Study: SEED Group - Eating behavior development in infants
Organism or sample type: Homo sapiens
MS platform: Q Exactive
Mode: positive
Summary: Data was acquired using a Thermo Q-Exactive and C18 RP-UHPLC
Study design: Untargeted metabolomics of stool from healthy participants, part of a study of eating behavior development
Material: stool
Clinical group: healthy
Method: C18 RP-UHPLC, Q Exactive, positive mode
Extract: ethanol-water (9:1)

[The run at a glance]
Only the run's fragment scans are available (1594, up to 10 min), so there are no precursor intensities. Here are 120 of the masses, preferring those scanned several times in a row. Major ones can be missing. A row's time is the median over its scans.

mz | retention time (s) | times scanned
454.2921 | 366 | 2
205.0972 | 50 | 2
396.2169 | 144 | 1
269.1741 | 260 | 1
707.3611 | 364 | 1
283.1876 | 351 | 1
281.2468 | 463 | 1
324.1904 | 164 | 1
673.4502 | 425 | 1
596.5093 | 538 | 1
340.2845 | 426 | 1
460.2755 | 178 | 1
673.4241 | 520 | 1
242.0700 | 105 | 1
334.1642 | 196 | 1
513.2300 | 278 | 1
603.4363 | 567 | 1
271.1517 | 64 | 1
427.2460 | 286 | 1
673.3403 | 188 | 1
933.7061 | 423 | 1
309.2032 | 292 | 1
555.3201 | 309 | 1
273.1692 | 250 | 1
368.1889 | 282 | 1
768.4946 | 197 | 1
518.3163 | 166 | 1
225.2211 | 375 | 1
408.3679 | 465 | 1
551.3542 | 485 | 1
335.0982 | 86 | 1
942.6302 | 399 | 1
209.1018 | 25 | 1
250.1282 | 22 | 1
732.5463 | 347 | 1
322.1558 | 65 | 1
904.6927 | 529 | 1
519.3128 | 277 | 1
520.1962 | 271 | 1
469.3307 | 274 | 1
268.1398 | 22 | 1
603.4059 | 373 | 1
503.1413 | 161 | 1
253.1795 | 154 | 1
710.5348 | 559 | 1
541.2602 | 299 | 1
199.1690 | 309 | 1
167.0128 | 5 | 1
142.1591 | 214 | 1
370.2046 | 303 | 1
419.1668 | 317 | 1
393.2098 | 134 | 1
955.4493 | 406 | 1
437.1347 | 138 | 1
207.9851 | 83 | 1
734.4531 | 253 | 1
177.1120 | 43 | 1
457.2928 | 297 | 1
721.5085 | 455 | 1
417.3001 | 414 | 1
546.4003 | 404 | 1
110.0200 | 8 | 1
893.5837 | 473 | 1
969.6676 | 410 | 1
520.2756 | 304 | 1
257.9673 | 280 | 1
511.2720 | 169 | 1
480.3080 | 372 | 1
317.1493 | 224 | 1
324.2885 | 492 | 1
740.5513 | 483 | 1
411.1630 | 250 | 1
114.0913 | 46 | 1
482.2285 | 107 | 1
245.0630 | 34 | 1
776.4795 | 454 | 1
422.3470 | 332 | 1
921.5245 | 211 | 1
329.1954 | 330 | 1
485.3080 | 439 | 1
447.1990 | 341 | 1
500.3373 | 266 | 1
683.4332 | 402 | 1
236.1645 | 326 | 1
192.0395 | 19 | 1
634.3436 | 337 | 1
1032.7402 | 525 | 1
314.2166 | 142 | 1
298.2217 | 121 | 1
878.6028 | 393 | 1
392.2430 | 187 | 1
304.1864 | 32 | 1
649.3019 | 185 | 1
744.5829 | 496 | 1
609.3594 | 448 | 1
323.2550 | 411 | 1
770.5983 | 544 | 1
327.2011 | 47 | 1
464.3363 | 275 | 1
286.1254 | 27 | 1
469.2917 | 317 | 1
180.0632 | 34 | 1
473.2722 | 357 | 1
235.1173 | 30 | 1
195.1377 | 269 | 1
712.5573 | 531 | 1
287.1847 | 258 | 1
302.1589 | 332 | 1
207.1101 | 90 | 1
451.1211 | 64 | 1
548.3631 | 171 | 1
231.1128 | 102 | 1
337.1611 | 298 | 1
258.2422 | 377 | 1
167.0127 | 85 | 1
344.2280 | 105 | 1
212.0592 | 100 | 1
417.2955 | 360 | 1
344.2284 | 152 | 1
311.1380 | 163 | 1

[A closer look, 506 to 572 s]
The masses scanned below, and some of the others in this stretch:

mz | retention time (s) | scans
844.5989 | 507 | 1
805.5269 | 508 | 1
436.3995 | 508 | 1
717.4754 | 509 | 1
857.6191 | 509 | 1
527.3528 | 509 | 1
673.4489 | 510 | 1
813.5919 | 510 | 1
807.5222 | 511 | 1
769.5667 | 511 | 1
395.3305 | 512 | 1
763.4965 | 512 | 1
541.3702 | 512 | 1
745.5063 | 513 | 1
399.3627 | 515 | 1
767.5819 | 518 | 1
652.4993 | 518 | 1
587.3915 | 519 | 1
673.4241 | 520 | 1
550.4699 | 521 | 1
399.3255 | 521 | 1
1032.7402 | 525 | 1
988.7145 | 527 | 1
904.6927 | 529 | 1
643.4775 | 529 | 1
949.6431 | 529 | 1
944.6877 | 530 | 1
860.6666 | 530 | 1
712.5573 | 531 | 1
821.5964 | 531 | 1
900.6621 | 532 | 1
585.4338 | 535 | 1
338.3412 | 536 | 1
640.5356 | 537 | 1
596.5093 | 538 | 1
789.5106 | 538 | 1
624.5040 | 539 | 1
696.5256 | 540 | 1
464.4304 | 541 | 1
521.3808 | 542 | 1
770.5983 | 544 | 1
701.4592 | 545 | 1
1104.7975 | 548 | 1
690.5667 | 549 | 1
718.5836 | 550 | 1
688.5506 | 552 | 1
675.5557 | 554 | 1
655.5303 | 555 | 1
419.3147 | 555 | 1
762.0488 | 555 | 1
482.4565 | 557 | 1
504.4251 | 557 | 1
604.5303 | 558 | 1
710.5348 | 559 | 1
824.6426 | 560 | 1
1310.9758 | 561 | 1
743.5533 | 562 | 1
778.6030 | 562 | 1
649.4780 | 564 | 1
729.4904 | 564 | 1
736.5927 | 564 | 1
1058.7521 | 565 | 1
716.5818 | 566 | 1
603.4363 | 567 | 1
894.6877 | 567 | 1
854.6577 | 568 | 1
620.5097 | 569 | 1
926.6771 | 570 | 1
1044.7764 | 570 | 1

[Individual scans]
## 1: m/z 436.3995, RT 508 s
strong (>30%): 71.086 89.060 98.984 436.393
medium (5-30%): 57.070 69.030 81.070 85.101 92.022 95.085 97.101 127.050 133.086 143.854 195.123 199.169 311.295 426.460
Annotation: Low-mass fragments fit 127.050 C5H7N2O2+, 97.101 C7H13+, 95.085 C7H11+, 89.060 C4H9O2+, 85.101 C6H13+, 81.070 C6H9+, 71.086 C5H11+, 57.070 C4H9+. Often a marker: 89.060 (polyethylene glycol unit); isomers are possible. No confident formula. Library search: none.

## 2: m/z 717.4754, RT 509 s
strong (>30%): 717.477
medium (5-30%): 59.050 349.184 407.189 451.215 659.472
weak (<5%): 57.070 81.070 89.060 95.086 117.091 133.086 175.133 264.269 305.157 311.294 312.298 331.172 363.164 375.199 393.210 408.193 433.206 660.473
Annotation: Likely formula C36H70O12 ([M+Na]+, ion C36H70NaO12+).
Peak assignments: 717.477: C36H70NaO12+ (precursor); 433.206: C18H34NaO10+; 393.210: C16H34NaO9+; 349.184: C14H30NaO8+; 331.172: C14H28NaO7+; 311.294: C20H39O2+; 305.157: C12H26NaO7+; 117.091: C6H13O2+; 95.086: C7H11+; 89.060: C4H9O2+; 59.050: C3H7O+; 57.070: C4H9+
Chance of each structure for C36H70O12 [M+Na]+: CCCCCCCCCCCCCCCCCC(=O)OCCOCCOCCOCCOCCOCCOCCOCCOCC(=O)O (0.43); not listed (0.57)

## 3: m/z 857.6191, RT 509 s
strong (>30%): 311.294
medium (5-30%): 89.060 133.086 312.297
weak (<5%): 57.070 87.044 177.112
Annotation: Ion formula probably C44H89O15+.
Peak assignments: 311.294: C20H39O2+; 89.060: C4H9O2+

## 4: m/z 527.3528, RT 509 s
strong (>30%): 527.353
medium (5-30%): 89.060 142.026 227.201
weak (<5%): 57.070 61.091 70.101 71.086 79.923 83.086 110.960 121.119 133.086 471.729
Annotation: Low-mass fragments fit 89.060 C4H9O2+, 83.086 C6H11+, 71.086 C5H11+, 57.070 C4H9+. Often a marker: 89.060 (polyethylene glycol unit); isomers are possible. No confident formula. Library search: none.

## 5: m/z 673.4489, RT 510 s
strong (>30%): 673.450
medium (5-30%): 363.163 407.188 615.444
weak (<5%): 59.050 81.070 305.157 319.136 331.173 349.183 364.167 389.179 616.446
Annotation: Tentatively CCCCCCCCCCCCCCCCCC(=O)OCCOCCOCCOCCOCCOCCOCCOCC(=O)O or a related isomer (C34H66O11, [M+Na]+). Class: Carboxylic acids and derivatives.
Peak assignments: 673.450: C34H66NaO11+ (precursor); 407.188: C16H32NaO10+; 389.179: C16H30NaO9+; 363.163: C14H28NaO9+; 349.183: C14H30NaO8+; 331.173: C14H28NaO7+; 319.136: C12H24NaO8+; 305.157: C12H26NaO7+; 81.070: C6H9+

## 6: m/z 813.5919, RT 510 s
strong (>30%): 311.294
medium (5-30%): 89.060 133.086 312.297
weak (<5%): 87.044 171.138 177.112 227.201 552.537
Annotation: Tentatively CCCCCCCCCCCCCCCCCC(=O)OCCOCCOCCOCCOCCOCCOCCOCCOCCOCCOCCOCCO or a related isomer (C42H84O14, [M+H]+). Class: Fatty Acyls.
Peak assignments: 311.294: C20H39O2+; 227.201: C14H27O2+; 171.138: C10H19O2+; 89.060: C4H9O2+

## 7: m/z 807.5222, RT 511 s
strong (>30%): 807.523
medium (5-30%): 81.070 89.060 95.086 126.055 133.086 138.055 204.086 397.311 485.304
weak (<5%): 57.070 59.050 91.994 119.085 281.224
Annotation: Low-mass fragments fit 138.055 C7H8NO2+, 119.085 C9H11+, 95.086 C7H11+, 89.060 C4H9O2+, 81.070 C6H9+, 59.050 C3H7O+, 57.070 C4H9+. Often a marker: 89.060 (polyethylene glycol unit); isomers are possible. No confident formula. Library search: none.

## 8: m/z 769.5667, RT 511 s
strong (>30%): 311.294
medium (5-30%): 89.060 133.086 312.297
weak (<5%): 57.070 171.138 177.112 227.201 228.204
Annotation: Tentatively CCCCCCCCCCCCCCCCCC(=O)OCCOCCOCCOCCOCCOCCOCCOCCOCCOCCOCCO or a related isomer (C40H80O13, [M+H]+).
Peak assignments: 311.294: C20H39O2+; 171.138: C10H19O2+; 89.060: C4H9O2+

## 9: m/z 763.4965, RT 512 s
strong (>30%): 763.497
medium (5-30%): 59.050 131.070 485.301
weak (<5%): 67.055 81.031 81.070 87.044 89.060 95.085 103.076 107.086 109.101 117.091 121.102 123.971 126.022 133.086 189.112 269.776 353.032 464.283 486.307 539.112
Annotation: Low-mass fragments fit 131.070 C6H11O3+, 121.102 C9H13+, 109.101 C8H13+, 107.086 C8H11+, 103.076 C5H11O2+, 95.085 C7H11+, 89.060 C4H9O2+, 87.044 C4H7O2+, 81.070 C6H9+, 67.055 C5H7+, 59.050 C3H7O+. No confident formula. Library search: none.

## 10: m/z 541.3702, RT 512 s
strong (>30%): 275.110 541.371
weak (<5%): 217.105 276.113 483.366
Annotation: [M+Na]+ of C28H54O8; probably CCCCCCCCCCCCCCCCCC(=O)OCCOCCOCCOCCOCC(=O)O or a near isomer. Class: Carboxylic acids and derivatives.
Peak assignments: 541.371: C28H54NaO8+ (precursor); 275.110: C10H20NaO7+

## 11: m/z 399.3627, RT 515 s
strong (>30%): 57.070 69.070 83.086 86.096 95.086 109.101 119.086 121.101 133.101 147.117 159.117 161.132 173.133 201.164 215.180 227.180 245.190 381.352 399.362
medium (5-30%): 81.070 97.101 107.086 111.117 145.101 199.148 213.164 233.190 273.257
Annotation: Neutral losses: H2O to 381.352. Low-mass fragments fit 173.133 C13H17+, 161.132 C12H17+, 159.117 C12H15+, 147.117 C11H15+, 145.101 C11H13+, 121.101 C9H13+, 119.086 C9H11+, 111.117 C8H15+, 109.101 C8H13+, 107.086 C8H11+, 97.101 C7H13+, 95.086 C7H11+, 86.096 C5H12N+, 83.086 C6H11+, 81.070 C6H9+, 69.070 C5H9+, 57.070 C4H9+. Often a marker: 86.096 (leucine or isoleucine immonium); isomers are possible. No confident formula. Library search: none.

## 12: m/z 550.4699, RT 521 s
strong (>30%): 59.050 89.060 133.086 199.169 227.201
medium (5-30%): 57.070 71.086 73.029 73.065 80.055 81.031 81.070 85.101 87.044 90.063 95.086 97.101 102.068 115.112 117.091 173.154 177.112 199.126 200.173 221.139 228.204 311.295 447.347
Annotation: Low-mass fragments fit 115.112 C7H15O+, 97.101 C7H13+, 95.086 C7H11+, 89.060 C4H9O2+, 87.044 C4H7O2+, 85.101 C6H13+, 81.070 C6H9+, 73.065 C4H9O+, 73.029 C3H5O2+, 71.086 C5H11+, 59.050 C3H7O+, 57.070 C4H9+. Often a marker: 89.060 (polyethylene glycol unit); isomers are possible. Candidate ion formulas, none certain: C30H64NO7+ 0.15. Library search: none.

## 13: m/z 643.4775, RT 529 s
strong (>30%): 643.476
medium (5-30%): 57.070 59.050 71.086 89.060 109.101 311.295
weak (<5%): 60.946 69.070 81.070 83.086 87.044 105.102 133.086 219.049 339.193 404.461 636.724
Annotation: Low-mass fragments fit 109.101 C8H13+, 105.102 C4H13N2O+, 89.060 C4H9O2+, 87.044 C4H7O2+, 83.086 C6H11+, 81.070 C6H9+, 71.086 C5H11+, 69.070 C5H9+, 59.050 C3H7O+, 57.070 C4H9+. Often a marker: 89.060 (polyethylene glycol unit); isomers are possible. No confident formula. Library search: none.

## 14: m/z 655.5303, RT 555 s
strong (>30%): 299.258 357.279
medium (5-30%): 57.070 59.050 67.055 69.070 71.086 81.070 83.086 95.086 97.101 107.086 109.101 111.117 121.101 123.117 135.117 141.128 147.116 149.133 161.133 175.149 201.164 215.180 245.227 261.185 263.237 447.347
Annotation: Ion formula probably C42H71O5+. This ion alone may not settle the call.
Peak assignments: 447.347: C28H47O4+; 357.279: C24H37O2+; 299.258: C18H35O3+; 263.237: C18H31O+; 261.185: C17H25O2+; 245.227: C18H29+; 215.180: C16H23+; 201.164: C15H21+; 175.149: C13H19+; 161.133: C12H17+; 149.133: C11H17+; 147.116: C11H15+; 141.128: C9H17O+; 135.117: C10H15+; 123.117: C9H15+; 121.101: C9H13+; 111.117: C8H15+; 109.101: C8H13+; 107.086: C8H11+; 97.101: C7H13+; 95.086: C7H11+; 83.086: C6H11+; 81.070: C6H9+; 71.086: C5H11+; 69.070: C5H9+; 67.055: C5H7+; 59.050: C3H7O+; 57.070: C4H9+

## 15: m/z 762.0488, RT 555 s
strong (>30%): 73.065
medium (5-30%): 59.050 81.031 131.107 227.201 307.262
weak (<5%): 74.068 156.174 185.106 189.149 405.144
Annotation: Low-mass fragments fit 131.107 C7H15O2+, 73.065 C4H9O+, 59.050 C3H7O+. No confident formula. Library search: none.

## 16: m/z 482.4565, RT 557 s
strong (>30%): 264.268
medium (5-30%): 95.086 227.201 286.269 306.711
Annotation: Ion formula probably C30H60NO3+. This ion alone may not settle the call.
Peak assignments: 264.268: C18H34N+; 227.201: C14H27O2+; 95.086: C7H11+

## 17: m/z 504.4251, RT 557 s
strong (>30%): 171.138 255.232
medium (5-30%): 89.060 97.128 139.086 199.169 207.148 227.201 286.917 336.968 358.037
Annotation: Ion formula probably C28H58NO6+.
Peak assignments: 255.232: C16H31O2+; 227.201: C14H27O2+; 199.169: C12H23O2+; 171.138: C10H19O2+

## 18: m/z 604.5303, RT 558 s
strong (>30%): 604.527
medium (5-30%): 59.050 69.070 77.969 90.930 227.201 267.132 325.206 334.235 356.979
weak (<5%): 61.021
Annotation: Ion formula probably C36H71NNaO4+. This ion alone may not settle the call.

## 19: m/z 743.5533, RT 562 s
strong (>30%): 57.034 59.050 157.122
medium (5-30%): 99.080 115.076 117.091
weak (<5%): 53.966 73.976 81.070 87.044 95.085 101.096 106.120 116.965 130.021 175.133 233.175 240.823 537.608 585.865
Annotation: Low-mass fragments fit 117.091 C6H13O2+, 115.076 C6H11O2+, 99.080 C6H11O+, 59.050 C3H7O+, 57.034 C3H5O+. Candidate ion formulas, none certain: C38H79O13+ 0.09. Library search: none.

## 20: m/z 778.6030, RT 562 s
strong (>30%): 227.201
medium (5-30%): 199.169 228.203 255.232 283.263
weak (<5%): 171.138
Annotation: Ion formula probably C42H84NO11+. This ion alone may not settle the call.
Peak assignments: 283.263: C18H35O2+; 255.232: C16H31O2+; 227.201: C14H27O2+; 199.169: C12H23O2+

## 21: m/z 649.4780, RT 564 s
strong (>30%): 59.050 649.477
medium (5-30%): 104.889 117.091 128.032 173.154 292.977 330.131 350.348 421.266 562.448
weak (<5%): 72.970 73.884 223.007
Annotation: Likely formula C35H66N2O7 ([M+Na]+, ion C35H66N2NaO7+). This scan alone may not settle the call.
Peak assignments: 649.477: C35H66N2NaO7+ (precursor); 562.448: C34H60NO5+; 421.266: C21H38N2NaO5+; 173.154: C10H21O2+; 128.032: C3H7NNaO3+; 117.091: C6H13O2+; 59.050: C3H7O+
Chance of each structure for C35H66N2O7 [M+Na]+: CC(C)CCCCCCCCCCC(=O)OC(CCCCCCCCCCC(C)C)CC(=O)NCC(=O)NC(CO)C(=O)O (in silico) (0.07); NAGlySer 14:0/16:0, CCCCCCCCCCCCCC(=O)OC(CCCCCCCC)CCCCCCC(=O)NCC(=O)NC(CO)C(=O)O (0.05); CCCCCCCCCCCCCC(=O)OC(CCCCCCCCCCCCC)CC(=O)NCC(=O)NC(CO)C(=O)O (in silico) (0.04); not listed (0.84)

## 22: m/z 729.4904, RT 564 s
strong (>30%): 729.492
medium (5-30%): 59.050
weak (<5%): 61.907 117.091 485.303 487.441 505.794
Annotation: Likely formula C38H74O10 ([M+K]+, ion C38H74KO10+). This ion alone may not settle the call.
Peak assignments: 729.492: C38H74KO10+ (precursor); 117.091: C6H13O2+; 59.050: C3H7O+

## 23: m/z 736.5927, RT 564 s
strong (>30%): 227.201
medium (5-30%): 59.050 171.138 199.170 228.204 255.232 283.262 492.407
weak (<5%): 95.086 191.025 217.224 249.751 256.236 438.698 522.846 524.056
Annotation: Candidate ion formulas, none certain: C40H82NO10+ 0.59. If C40H82NO10+: fragment formulas: 283.262 C18H35O2+, 255.232 C16H31O2+, 227.201 C14H27O2+, 199.170 C12H23O2+, 171.138 C10H19O2+, 59.050 C3H7O+. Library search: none.

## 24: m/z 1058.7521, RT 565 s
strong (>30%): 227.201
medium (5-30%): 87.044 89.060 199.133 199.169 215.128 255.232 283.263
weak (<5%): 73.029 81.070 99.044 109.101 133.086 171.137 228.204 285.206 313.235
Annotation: Low-mass fragments fit 89.060 C4H9O2+, 87.044 C4H7O2+. No confident formula. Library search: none.

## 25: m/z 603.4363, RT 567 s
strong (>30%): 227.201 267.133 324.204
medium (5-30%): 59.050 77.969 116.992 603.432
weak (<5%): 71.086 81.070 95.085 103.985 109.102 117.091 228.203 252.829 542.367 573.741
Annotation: Low-mass fragments fit 59.050 C3H7O+. Candidate ion formulas, none certain: C35H59N2O6+ 0.40. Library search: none.

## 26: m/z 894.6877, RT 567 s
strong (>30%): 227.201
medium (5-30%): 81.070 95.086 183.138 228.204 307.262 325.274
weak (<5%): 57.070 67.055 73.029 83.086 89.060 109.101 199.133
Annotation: Low-mass fragments fit 95.086 C7H11+, 81.070 C6H9+. No confident formula. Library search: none.

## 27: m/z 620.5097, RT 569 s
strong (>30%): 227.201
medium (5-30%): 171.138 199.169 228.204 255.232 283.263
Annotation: Tentatively CCCCCCCCCCCCCCCC(=O)OCCOCCOCCOCCOCCOC(=O)CCCCCCC or a related isomer (C34H66O8, [M+NH4]+). Class: Fatty Acyls.
Peak assignments: 283.263: C18H35O2+; 255.232: C16H31O2+; 227.201: C14H27O2+; 199.169: C12H23O2+; 171.138: C10H19O2+

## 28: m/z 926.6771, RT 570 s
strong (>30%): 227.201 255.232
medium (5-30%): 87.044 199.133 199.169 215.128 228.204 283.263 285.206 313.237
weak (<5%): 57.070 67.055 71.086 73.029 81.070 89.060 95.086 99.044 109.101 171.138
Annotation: Ion formula probably C48H96NO15+.
Peak assignments: 313.237: C18H33O4+; 285.206: C16H29O4+; 283.263: C18H35O2+; 255.232: C16H31O2+; 227.201: C14H27O2+; 215.128: C11H19O4+; 199.169: C12H23O2+; 199.133: C11H19O3+; 171.138: C10H19O2+; 87.044: C4H7O2+

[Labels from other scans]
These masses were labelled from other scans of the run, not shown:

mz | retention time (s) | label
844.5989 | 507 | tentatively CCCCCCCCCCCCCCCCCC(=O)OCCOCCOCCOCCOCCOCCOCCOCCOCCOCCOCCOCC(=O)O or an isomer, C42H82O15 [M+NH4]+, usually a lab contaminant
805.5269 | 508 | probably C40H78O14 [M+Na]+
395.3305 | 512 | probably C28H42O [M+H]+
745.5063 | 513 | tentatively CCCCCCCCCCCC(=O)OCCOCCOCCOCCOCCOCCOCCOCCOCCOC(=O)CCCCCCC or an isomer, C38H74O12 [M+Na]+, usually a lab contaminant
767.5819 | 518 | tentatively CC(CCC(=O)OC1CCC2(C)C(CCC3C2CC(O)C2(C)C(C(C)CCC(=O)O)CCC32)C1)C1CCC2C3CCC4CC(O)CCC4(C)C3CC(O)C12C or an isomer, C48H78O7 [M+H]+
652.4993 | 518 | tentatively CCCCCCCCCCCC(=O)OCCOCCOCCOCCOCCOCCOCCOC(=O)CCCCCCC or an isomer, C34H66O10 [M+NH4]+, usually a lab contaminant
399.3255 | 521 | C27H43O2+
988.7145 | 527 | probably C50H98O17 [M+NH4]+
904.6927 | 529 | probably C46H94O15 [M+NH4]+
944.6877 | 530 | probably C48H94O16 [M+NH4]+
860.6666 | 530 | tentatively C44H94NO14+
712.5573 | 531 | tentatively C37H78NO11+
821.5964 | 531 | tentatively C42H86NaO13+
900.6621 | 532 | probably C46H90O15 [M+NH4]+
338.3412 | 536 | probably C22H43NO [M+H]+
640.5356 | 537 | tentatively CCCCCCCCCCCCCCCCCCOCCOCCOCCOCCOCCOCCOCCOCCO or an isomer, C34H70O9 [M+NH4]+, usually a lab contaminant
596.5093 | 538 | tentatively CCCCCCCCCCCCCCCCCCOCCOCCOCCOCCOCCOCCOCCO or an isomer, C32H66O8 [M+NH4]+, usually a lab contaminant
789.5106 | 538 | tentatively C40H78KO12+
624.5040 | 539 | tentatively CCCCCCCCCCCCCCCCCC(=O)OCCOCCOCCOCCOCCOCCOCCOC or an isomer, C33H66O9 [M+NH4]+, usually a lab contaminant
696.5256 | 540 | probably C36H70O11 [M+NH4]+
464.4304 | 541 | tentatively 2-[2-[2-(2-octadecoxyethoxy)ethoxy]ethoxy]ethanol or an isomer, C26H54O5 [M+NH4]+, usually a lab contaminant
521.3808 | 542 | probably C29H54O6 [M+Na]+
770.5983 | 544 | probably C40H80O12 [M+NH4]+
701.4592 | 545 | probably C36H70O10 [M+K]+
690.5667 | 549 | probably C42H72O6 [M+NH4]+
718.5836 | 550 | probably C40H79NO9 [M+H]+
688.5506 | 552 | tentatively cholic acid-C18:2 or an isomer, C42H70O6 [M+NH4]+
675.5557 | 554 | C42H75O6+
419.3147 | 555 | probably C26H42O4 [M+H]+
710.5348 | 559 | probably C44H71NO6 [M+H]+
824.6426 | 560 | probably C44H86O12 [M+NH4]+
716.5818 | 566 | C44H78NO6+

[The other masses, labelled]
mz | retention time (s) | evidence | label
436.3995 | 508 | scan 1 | unknown
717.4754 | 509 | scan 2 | probably C36H70O12 [M+Na]+
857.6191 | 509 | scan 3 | tentatively C44H89O15+
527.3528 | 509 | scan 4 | unknown
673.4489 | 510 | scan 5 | tentatively CCCCCCCCCCCCCCCCCC(=O)OCCOCCOCCOCCOCCOCCOCCOCC(=O)O or an isomer, C34H66O11 [M+Na]+, usually a lab contaminant
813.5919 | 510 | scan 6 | tentatively CCCCCCCCCCCCCCCCCC(=O)OCCOCCOCCOCCOCCOCCOCCOCCOCCOCCOCCOCCO or an isomer, C42H84O14 [M+H]+, usually a lab contaminant
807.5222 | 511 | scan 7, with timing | probably [M+K]+ of the molecule that gives 769.5667 (C40H80O13), usually a lab contaminant
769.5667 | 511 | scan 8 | tentatively CCCCCCCCCCCCCCCCCC(=O)OCCOCCOCCOCCOCCOCCOCCOCCOCCOCCOCCO or an isomer, C40H80O13 [M+H]+, usually a lab contaminant
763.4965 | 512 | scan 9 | unknown
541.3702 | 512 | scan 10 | likely CCCCCCCCCCCCCCCCCC(=O)OCCOCCOCCOCCOCC(=O)O or an isomer, C28H54O8 [M+Na]+, usually a lab contaminant
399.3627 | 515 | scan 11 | unknown
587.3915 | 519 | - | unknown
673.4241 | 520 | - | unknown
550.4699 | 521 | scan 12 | unknown
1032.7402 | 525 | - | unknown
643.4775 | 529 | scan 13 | unknown
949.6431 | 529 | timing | probably [M+Na]+ of the molecule that gives 944.6877 (C48H94O16)
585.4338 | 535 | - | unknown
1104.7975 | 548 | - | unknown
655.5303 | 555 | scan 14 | tentatively C42H71O5+
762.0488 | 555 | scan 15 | unknown
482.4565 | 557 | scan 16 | tentatively C30H60NO3+
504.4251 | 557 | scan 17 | tentatively C28H58NO6+
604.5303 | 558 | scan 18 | tentatively C36H71NNaO4+
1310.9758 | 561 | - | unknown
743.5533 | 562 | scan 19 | unknown
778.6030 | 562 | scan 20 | tentatively C42H84NO11+
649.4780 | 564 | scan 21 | probably C35H66N2O7 [M+Na]+
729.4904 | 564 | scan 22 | probably C38H74O10 [M+K]+
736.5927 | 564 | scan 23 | unknown
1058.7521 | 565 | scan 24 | unknown
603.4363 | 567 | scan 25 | unknown
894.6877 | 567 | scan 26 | unknown
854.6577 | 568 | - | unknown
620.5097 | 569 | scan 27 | tentatively CCCCCCCCCCCCCCCC(=O)OCCOCCOCCOCCOCCOC(=O)CCCCCCC or an isomer, C34H66O8 [M+NH4]+, usually a lab contaminant
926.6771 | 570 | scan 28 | tentatively C48H96NO15+
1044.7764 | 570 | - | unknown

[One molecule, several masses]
- At 511 s, 2 masses probably come from one molecule, tentatively CCCCCCCCCCCCCCCCCC(=O)OCCOCCOCCOCCOCCOCCOCCOCCOCCOCCOCCO or an isomer (C40H80O13), usually a lab contaminant: 769.5667 [M+H]+ and 807.5222 [M+K]+.
- At 530 s, 2 masses probably come from one molecule, C48H94O16: 944.6877 [M+NH4]+ and 949.6431 [M+Na]+.